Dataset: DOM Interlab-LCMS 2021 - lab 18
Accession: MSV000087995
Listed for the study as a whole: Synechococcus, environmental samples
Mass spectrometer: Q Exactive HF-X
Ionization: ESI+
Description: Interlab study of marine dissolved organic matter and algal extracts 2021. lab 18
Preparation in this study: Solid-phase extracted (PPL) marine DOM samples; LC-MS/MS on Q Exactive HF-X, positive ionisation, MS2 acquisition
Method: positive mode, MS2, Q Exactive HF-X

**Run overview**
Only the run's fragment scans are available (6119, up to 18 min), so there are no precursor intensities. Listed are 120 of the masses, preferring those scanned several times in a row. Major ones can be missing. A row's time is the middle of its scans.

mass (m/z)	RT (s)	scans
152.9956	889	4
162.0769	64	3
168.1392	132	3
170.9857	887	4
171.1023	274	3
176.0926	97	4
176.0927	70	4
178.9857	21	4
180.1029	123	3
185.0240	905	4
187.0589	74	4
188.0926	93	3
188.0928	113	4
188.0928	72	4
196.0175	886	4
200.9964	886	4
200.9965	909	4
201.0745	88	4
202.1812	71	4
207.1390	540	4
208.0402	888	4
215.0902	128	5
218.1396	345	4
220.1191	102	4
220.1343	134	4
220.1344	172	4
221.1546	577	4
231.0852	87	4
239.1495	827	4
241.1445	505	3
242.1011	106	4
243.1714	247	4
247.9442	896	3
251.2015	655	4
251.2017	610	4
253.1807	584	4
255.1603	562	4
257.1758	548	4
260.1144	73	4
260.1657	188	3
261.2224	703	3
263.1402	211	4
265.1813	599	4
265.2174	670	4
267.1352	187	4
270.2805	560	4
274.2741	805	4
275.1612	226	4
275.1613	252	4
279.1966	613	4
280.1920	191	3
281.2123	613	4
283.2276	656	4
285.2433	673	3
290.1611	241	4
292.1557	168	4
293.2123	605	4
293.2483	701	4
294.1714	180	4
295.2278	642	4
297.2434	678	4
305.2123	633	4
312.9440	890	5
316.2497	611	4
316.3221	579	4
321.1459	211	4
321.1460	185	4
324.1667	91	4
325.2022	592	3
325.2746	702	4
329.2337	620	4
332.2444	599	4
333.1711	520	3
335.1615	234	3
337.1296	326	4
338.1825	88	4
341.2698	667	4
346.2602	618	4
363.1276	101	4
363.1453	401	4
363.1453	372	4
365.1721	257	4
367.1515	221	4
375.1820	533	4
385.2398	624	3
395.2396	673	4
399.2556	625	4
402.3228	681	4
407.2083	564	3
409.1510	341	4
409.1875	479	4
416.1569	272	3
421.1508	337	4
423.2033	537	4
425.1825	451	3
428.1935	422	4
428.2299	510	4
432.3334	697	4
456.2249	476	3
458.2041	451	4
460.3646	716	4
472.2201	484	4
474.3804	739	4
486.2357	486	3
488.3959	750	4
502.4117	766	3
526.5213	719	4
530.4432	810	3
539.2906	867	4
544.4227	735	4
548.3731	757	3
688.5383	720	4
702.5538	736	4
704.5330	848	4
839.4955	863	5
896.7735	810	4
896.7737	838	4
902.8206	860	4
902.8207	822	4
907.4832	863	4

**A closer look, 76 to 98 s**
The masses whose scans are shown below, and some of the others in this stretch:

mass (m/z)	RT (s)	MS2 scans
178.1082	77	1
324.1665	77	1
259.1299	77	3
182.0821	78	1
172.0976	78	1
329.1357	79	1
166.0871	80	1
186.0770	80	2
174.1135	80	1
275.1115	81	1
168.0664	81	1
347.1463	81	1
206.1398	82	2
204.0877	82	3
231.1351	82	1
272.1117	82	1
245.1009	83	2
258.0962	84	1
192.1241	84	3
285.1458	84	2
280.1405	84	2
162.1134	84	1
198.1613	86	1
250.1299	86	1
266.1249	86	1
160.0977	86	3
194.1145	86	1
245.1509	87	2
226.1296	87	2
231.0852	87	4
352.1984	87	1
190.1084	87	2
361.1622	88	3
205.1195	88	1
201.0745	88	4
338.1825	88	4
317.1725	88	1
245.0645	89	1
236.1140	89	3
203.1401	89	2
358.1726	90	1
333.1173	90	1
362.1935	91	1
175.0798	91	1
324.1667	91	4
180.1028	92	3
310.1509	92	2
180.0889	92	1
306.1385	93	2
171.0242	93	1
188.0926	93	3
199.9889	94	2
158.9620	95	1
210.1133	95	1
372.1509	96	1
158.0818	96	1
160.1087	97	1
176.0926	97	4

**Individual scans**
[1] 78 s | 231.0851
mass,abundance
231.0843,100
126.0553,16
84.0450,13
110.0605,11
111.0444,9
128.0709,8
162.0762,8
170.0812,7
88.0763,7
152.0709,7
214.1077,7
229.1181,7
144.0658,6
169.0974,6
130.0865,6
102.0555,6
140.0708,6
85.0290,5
Fragments with one fitting formula: 111.0444 C6H7O2+, 110.0605 C6H8NO+, 102.0555 C4H8NO2+, 88.0763 C4H10NO+, 84.0450 C4H6NO+.

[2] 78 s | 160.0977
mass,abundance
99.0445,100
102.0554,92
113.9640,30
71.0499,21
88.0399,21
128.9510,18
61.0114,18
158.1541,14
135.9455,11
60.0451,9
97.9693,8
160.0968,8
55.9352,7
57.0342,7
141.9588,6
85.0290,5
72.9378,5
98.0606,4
Best ion formula, uncertain: C7H14NO3+.

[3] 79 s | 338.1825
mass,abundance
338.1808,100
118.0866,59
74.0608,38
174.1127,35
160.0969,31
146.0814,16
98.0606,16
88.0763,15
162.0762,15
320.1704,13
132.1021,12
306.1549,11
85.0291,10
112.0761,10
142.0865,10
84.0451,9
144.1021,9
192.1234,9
Mass differences fit H2O to 320.1704, CH4O to 306.1549, C6H10O4 to 192.1234. Best ion formula, uncertain: C14H28NO8+. A better scan would help confirm this.

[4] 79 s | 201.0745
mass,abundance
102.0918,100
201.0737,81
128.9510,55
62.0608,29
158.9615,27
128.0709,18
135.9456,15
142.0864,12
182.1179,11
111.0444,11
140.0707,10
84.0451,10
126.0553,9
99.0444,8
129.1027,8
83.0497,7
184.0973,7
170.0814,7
Best ion formula, uncertain: C7H14NaO5+. This spectrum alone may not be enough to confirm it. Some main peaks are unassigned, so the spectrum may be mixed.

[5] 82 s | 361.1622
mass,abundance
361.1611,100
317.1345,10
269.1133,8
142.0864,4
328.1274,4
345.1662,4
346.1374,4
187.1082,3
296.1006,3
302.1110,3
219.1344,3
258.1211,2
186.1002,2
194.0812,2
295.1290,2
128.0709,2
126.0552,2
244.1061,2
C15H25N2O8+; most likely C15H24N2O8 as [M+H]+. No structure assigned. Class: Carboxylic acids and derivatives. A better scan would help confirm this.

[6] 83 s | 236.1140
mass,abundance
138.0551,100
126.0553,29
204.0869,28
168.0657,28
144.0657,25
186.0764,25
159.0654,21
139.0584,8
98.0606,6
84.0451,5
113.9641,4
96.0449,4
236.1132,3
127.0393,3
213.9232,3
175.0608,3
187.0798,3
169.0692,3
Mass differences fit CH4O to 204.0869. Assigned ions: 204.0869 C8H14NO5+, 186.0764 C8H12NO4+, 168.0657 C8H10NO3+, 144.0657 C6H10NO3+, 138.0551 C7H8NO2+, 126.0553 C6H8NO2+. Likely Methyl 2-acetamido-2-deoxy-glucopyranoside, COC1OC(CO)C(O)C(O)C1NC(C)=O or a close isomer (C9H17NO6, [M+H]+). Class: Organooxygen compounds.
Chance of each structure for C9H17NO6 [M+H]+: 28% Methyl 2-acetamido-2-deoxy-glucopyranoside, COC1OC(CO)C(O)C(O)C1NC(C)=O; 4% COC1OC(CO)C(O)C(NC(C)=O)C1O; 3% COC1OC(C(O)CO)C(O)C1NC(C)=O; 65% something else

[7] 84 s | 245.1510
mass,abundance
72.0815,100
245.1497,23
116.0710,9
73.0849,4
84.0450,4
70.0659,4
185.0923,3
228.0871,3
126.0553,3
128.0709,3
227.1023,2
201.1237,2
Fragments: 116.0710 C5H10NO2+, 72.0815 C4H10N+. Composition C11H21N2O4+; not identified further.

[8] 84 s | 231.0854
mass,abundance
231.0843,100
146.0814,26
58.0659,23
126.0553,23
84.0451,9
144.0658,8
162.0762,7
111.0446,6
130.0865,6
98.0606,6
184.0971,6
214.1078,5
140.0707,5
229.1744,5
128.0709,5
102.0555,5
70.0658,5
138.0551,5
Fragments with one fitting formula: 111.0446 C6H7O2+, 102.0555 C4H8NO2+, 98.0606 C5H8NO+, 84.0451 C4H6NO+, 58.0659 C3H8N+.

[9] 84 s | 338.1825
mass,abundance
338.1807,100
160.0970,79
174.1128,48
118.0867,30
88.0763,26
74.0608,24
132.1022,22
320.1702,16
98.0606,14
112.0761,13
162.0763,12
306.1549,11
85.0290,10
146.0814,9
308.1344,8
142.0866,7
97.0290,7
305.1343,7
Peaks explained: 174.1128 C8H16NO3+, 160.0970 C7H14NO3+. Composition C14H28NO8+; not identified further. Class: Organooxygen compounds.

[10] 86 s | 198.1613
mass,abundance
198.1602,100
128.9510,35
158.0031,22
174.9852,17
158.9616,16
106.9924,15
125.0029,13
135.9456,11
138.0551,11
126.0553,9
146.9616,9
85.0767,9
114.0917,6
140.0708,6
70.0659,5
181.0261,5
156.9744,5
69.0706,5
Best ion formula, uncertain: C10H20N3O+. This spectrum alone may not be enough to confirm it. Some main peaks are unassigned, so the spectrum may be mixed.

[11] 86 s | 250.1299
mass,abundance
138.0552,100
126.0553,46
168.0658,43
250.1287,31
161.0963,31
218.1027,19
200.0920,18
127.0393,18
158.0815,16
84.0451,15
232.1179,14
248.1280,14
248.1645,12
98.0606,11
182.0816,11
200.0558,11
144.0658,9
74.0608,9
Fragments: 218.1027 C9H16NO5+, 200.0920 C9H14NO4+, 168.0658 C8H10NO3+, 138.0552 C7H8NO2+, 127.0393 C6H7O3+, 126.0553 C6H8NO2+. C10H20NO6+; most likely C10H19NO6 as [M+H]+. No structure assigned. Class: Organooxygen compounds.

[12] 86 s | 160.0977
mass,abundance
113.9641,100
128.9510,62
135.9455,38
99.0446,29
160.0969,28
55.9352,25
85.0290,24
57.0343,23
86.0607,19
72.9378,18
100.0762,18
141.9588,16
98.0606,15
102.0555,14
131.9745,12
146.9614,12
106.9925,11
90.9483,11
Mass differences fit C2H4O2 to 100.0762. Best ion formula, uncertain: C7H14NO3+. A better scan would help confirm this. Some main peaks are unassigned, so the spectrum may be mixed.

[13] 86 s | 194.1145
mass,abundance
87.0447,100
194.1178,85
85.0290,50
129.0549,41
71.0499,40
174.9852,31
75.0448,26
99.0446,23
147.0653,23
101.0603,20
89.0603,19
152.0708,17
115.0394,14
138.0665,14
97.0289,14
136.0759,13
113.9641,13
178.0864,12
Candidate ion formulas, none certain: C6H16N3O4+ 0.84. The first would be C6H15N3O4 as [M+H]+. Assuming C6H16N3O4+: fragments: 87.0447 C4H7O2+, 85.0290 C4H5O2+, 71.0499 C4H7O+.

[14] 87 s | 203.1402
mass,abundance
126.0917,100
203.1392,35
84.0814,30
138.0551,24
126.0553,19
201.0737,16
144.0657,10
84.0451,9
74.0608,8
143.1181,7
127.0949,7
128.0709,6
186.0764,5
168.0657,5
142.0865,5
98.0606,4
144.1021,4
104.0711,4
Assigned ions: 144.0657 C6H10NO3+, 126.0917 C7H12NO+, 126.0553 C6H8NO2+, 84.0814 C5H10N+, 84.0451 C4H6NO+, 74.0608 C3H8NO+. Composition C9H19N2O3+; not identified further.

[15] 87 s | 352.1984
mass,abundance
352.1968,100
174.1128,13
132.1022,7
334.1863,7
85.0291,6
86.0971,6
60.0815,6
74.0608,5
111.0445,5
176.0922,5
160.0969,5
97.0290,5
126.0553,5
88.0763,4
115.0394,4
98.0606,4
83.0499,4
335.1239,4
Mass differences fit H2O to 334.1863. Composition C15H30NO8+; not identified further. A better scan would help confirm this.

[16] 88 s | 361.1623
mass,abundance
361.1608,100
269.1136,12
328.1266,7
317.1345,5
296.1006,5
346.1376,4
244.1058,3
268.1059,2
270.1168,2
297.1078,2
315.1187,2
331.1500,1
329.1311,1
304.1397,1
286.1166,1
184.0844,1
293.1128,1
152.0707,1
C15H25N2O8+; most likely C15H24N2O8 as [M+H]+. No structure assigned. Class: Carboxylic acids and derivatives.

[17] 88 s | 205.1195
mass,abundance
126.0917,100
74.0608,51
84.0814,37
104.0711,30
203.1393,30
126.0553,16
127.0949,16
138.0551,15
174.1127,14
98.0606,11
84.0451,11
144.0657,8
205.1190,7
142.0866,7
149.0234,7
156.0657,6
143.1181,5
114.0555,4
Fragments: 138.0551 C7H8NO2+, 126.0917 C7H12NO+, 126.0553 C6H8NO2+, 104.0711 C4H10NO2+, 84.0814 C5H10N+, 74.0608 C3H8NO+. C8H17N2O4+; most likely C8H16N2O4 as [M+H]+. No structure assigned. Class: Carboxylic acids and derivatives.

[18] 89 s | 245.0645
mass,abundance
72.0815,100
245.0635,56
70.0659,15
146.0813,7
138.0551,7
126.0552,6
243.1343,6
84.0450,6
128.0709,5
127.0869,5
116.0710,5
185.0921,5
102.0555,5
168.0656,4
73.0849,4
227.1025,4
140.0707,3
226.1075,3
Fragments with one fitting formula: 84.0450 C4H6NO+, 70.0659 C4H8N+.

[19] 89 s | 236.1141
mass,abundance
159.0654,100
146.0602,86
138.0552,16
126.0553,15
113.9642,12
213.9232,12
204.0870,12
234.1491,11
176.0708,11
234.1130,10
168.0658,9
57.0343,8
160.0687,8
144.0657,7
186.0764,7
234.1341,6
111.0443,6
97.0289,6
Mass differences fit CH4O to 204.0870. Assigned product ions: 204.0870 C8H14NO5+, 168.0658 C8H10NO3+, 159.0654 C7H11O4+, 146.0602 C9H8NO+, 138.0552 C7H8NO2+, 126.0553 C6H8NO2+. Best ion formula, uncertain: C9H18NO6+.
Chance of each structure for C9H14O6 [M+NH4]+: 24% triacetin, CC(=O)OCC(COC(C)=O)OC(C)=O; 76% something else

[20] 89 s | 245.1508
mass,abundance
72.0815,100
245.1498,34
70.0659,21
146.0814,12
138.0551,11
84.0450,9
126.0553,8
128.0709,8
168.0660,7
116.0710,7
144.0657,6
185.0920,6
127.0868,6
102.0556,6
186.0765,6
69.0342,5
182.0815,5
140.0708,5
Best ion formula, uncertain: C11H21N2O4+. This spectrum alone may not be enough to confirm it.

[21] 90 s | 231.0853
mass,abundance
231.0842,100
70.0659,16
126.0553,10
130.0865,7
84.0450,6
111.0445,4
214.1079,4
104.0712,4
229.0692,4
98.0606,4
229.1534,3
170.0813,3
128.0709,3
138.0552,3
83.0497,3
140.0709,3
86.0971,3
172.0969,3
Fragments with one fitting formula: 111.0445 C6H7O2+, 98.0606 C5H8NO+, 84.0450 C4H6NO+, 83.0497 C5H7O+, 70.0659 C4H8N+.

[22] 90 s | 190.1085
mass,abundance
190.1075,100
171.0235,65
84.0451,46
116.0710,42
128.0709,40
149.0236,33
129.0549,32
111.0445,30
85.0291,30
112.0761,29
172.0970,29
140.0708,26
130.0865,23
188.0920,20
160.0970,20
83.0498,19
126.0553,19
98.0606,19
Mass differences fit H2O to 172.0970, CH2O to 160.0970, C2H4O2 to 130.0865. Composition C8H16NO4+; not identified further.

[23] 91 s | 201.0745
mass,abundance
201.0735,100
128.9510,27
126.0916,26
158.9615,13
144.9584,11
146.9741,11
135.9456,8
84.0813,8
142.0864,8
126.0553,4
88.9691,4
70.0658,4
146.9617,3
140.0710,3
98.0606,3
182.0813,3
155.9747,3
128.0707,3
Fragments with one fitting formula: 98.0606 C5H8NO+, 70.0658 C4H8N+.

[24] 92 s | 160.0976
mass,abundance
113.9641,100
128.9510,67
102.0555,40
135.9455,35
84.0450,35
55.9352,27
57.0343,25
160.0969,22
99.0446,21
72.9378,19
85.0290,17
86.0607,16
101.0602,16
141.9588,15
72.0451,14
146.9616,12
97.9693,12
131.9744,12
Composition C7H14NO3+; not identified further. May be an in-source fragment. Some main peaks are unassigned, so the spectrum may be mixed.

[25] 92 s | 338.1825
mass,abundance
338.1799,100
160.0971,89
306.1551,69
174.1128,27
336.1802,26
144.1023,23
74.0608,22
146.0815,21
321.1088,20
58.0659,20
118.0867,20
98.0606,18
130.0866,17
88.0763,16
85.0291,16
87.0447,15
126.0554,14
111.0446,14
Fragments: 306.1551 C13H24NO7+, 160.0971 C7H14NO3+. Composition C14H28NO8+; not identified further. Class: Organooxygen compounds.

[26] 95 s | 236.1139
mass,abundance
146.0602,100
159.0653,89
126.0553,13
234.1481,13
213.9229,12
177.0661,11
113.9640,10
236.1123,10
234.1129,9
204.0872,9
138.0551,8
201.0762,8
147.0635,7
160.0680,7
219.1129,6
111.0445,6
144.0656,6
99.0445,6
Fragments: 204.0872 C8H14NO5+, 159.0653 C7H11O4+, 146.0602 C9H8NO+, 126.0553 C6H8NO2+. Best ion formula, uncertain: C9H18NO6+.

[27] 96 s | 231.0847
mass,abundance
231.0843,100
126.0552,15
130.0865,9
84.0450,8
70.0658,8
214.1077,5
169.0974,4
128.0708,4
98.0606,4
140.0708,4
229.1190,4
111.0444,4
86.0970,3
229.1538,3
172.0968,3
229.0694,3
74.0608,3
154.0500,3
Fragments with one fitting formula: 111.0444 C6H7O2+, 98.0606 C5H8NO+, 84.0450 C4H6NO+, 74.0608 C3H8NO+, 70.0658 C4H8N+.

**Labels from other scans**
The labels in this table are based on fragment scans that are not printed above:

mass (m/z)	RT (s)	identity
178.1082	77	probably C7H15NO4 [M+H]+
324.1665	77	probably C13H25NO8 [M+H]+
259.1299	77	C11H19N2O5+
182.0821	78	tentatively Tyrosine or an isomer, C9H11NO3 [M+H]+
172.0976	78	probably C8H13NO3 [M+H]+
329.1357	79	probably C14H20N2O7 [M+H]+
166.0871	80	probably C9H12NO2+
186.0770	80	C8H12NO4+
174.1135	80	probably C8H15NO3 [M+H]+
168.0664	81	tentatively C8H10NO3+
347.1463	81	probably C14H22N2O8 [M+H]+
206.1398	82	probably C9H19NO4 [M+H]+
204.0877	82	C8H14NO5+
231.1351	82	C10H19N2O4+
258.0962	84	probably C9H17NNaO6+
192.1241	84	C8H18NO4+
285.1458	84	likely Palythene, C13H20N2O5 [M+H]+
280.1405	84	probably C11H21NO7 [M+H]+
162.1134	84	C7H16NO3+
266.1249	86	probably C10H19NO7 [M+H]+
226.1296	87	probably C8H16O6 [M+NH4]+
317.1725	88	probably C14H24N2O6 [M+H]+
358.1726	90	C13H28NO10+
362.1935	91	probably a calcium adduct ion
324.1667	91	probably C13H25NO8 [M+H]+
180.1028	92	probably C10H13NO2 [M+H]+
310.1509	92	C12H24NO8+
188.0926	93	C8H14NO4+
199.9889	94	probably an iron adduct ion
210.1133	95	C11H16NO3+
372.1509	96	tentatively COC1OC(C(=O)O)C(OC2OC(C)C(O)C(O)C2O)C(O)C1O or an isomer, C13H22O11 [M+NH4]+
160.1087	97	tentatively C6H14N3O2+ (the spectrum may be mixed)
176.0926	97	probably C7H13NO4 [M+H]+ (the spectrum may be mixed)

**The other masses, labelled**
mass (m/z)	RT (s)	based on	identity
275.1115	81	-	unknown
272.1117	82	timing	probably [M+Na]+ of the molecule that gives 250.1299 (C10H19NO6)
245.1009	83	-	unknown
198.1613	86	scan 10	tentatively C10H20N3O+ (the spectrum may be mixed)
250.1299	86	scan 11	probably C10H19NO6 [M+H]+
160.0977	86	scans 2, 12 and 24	tentatively C7H14NO3+
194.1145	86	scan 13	unknown
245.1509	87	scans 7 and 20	C11H21N2O4+
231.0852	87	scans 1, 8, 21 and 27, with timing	probably [M+Na]+ of the molecule that gives 226.1296 (C8H16O6)
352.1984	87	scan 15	probably C15H30NO8+
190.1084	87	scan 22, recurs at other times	C8H16NO4+ (perhaps background, or a peak's tail)
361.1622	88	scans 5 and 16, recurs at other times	probably C15H24N2O8 [M+H]+ (perhaps background, or a peak's tail)
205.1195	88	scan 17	probably C8H16N2O4 [M+H]+
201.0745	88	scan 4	tentatively C7H14NaO5+ (the spectrum may be mixed)
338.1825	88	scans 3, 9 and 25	tentatively C14H28NO8+
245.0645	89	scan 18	unknown
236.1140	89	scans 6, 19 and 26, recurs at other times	likely Methyl 2-acetamido-2-deoxy-glucopyranoside or an isomer, C9H17NO6 [M+H]+ (perhaps background, or a peak's tail)
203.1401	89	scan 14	C9H19N2O3+
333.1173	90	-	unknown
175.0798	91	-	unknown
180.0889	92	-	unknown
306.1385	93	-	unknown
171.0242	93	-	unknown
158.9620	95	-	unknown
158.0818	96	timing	probably [M+H-H2O]+ of the molecule that gives 176.0926 (C7H13NO4)

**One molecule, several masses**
- At 86 s, 2 masses probably come from one molecule, C10H19NO6: 250.1299 [M+H]+ and 272.1117 [M+Na]+.
- At 87 s, 2 masses probably come from one molecule, C8H16O6: 226.1296 [M+NH4]+ and 231.0852 [M+Na]+.
- At 97 s, 2 masses probably come from one molecule, C7H13NO4: 176.0926 [M+H]+ and 158.0818 [M+H-H2O]+.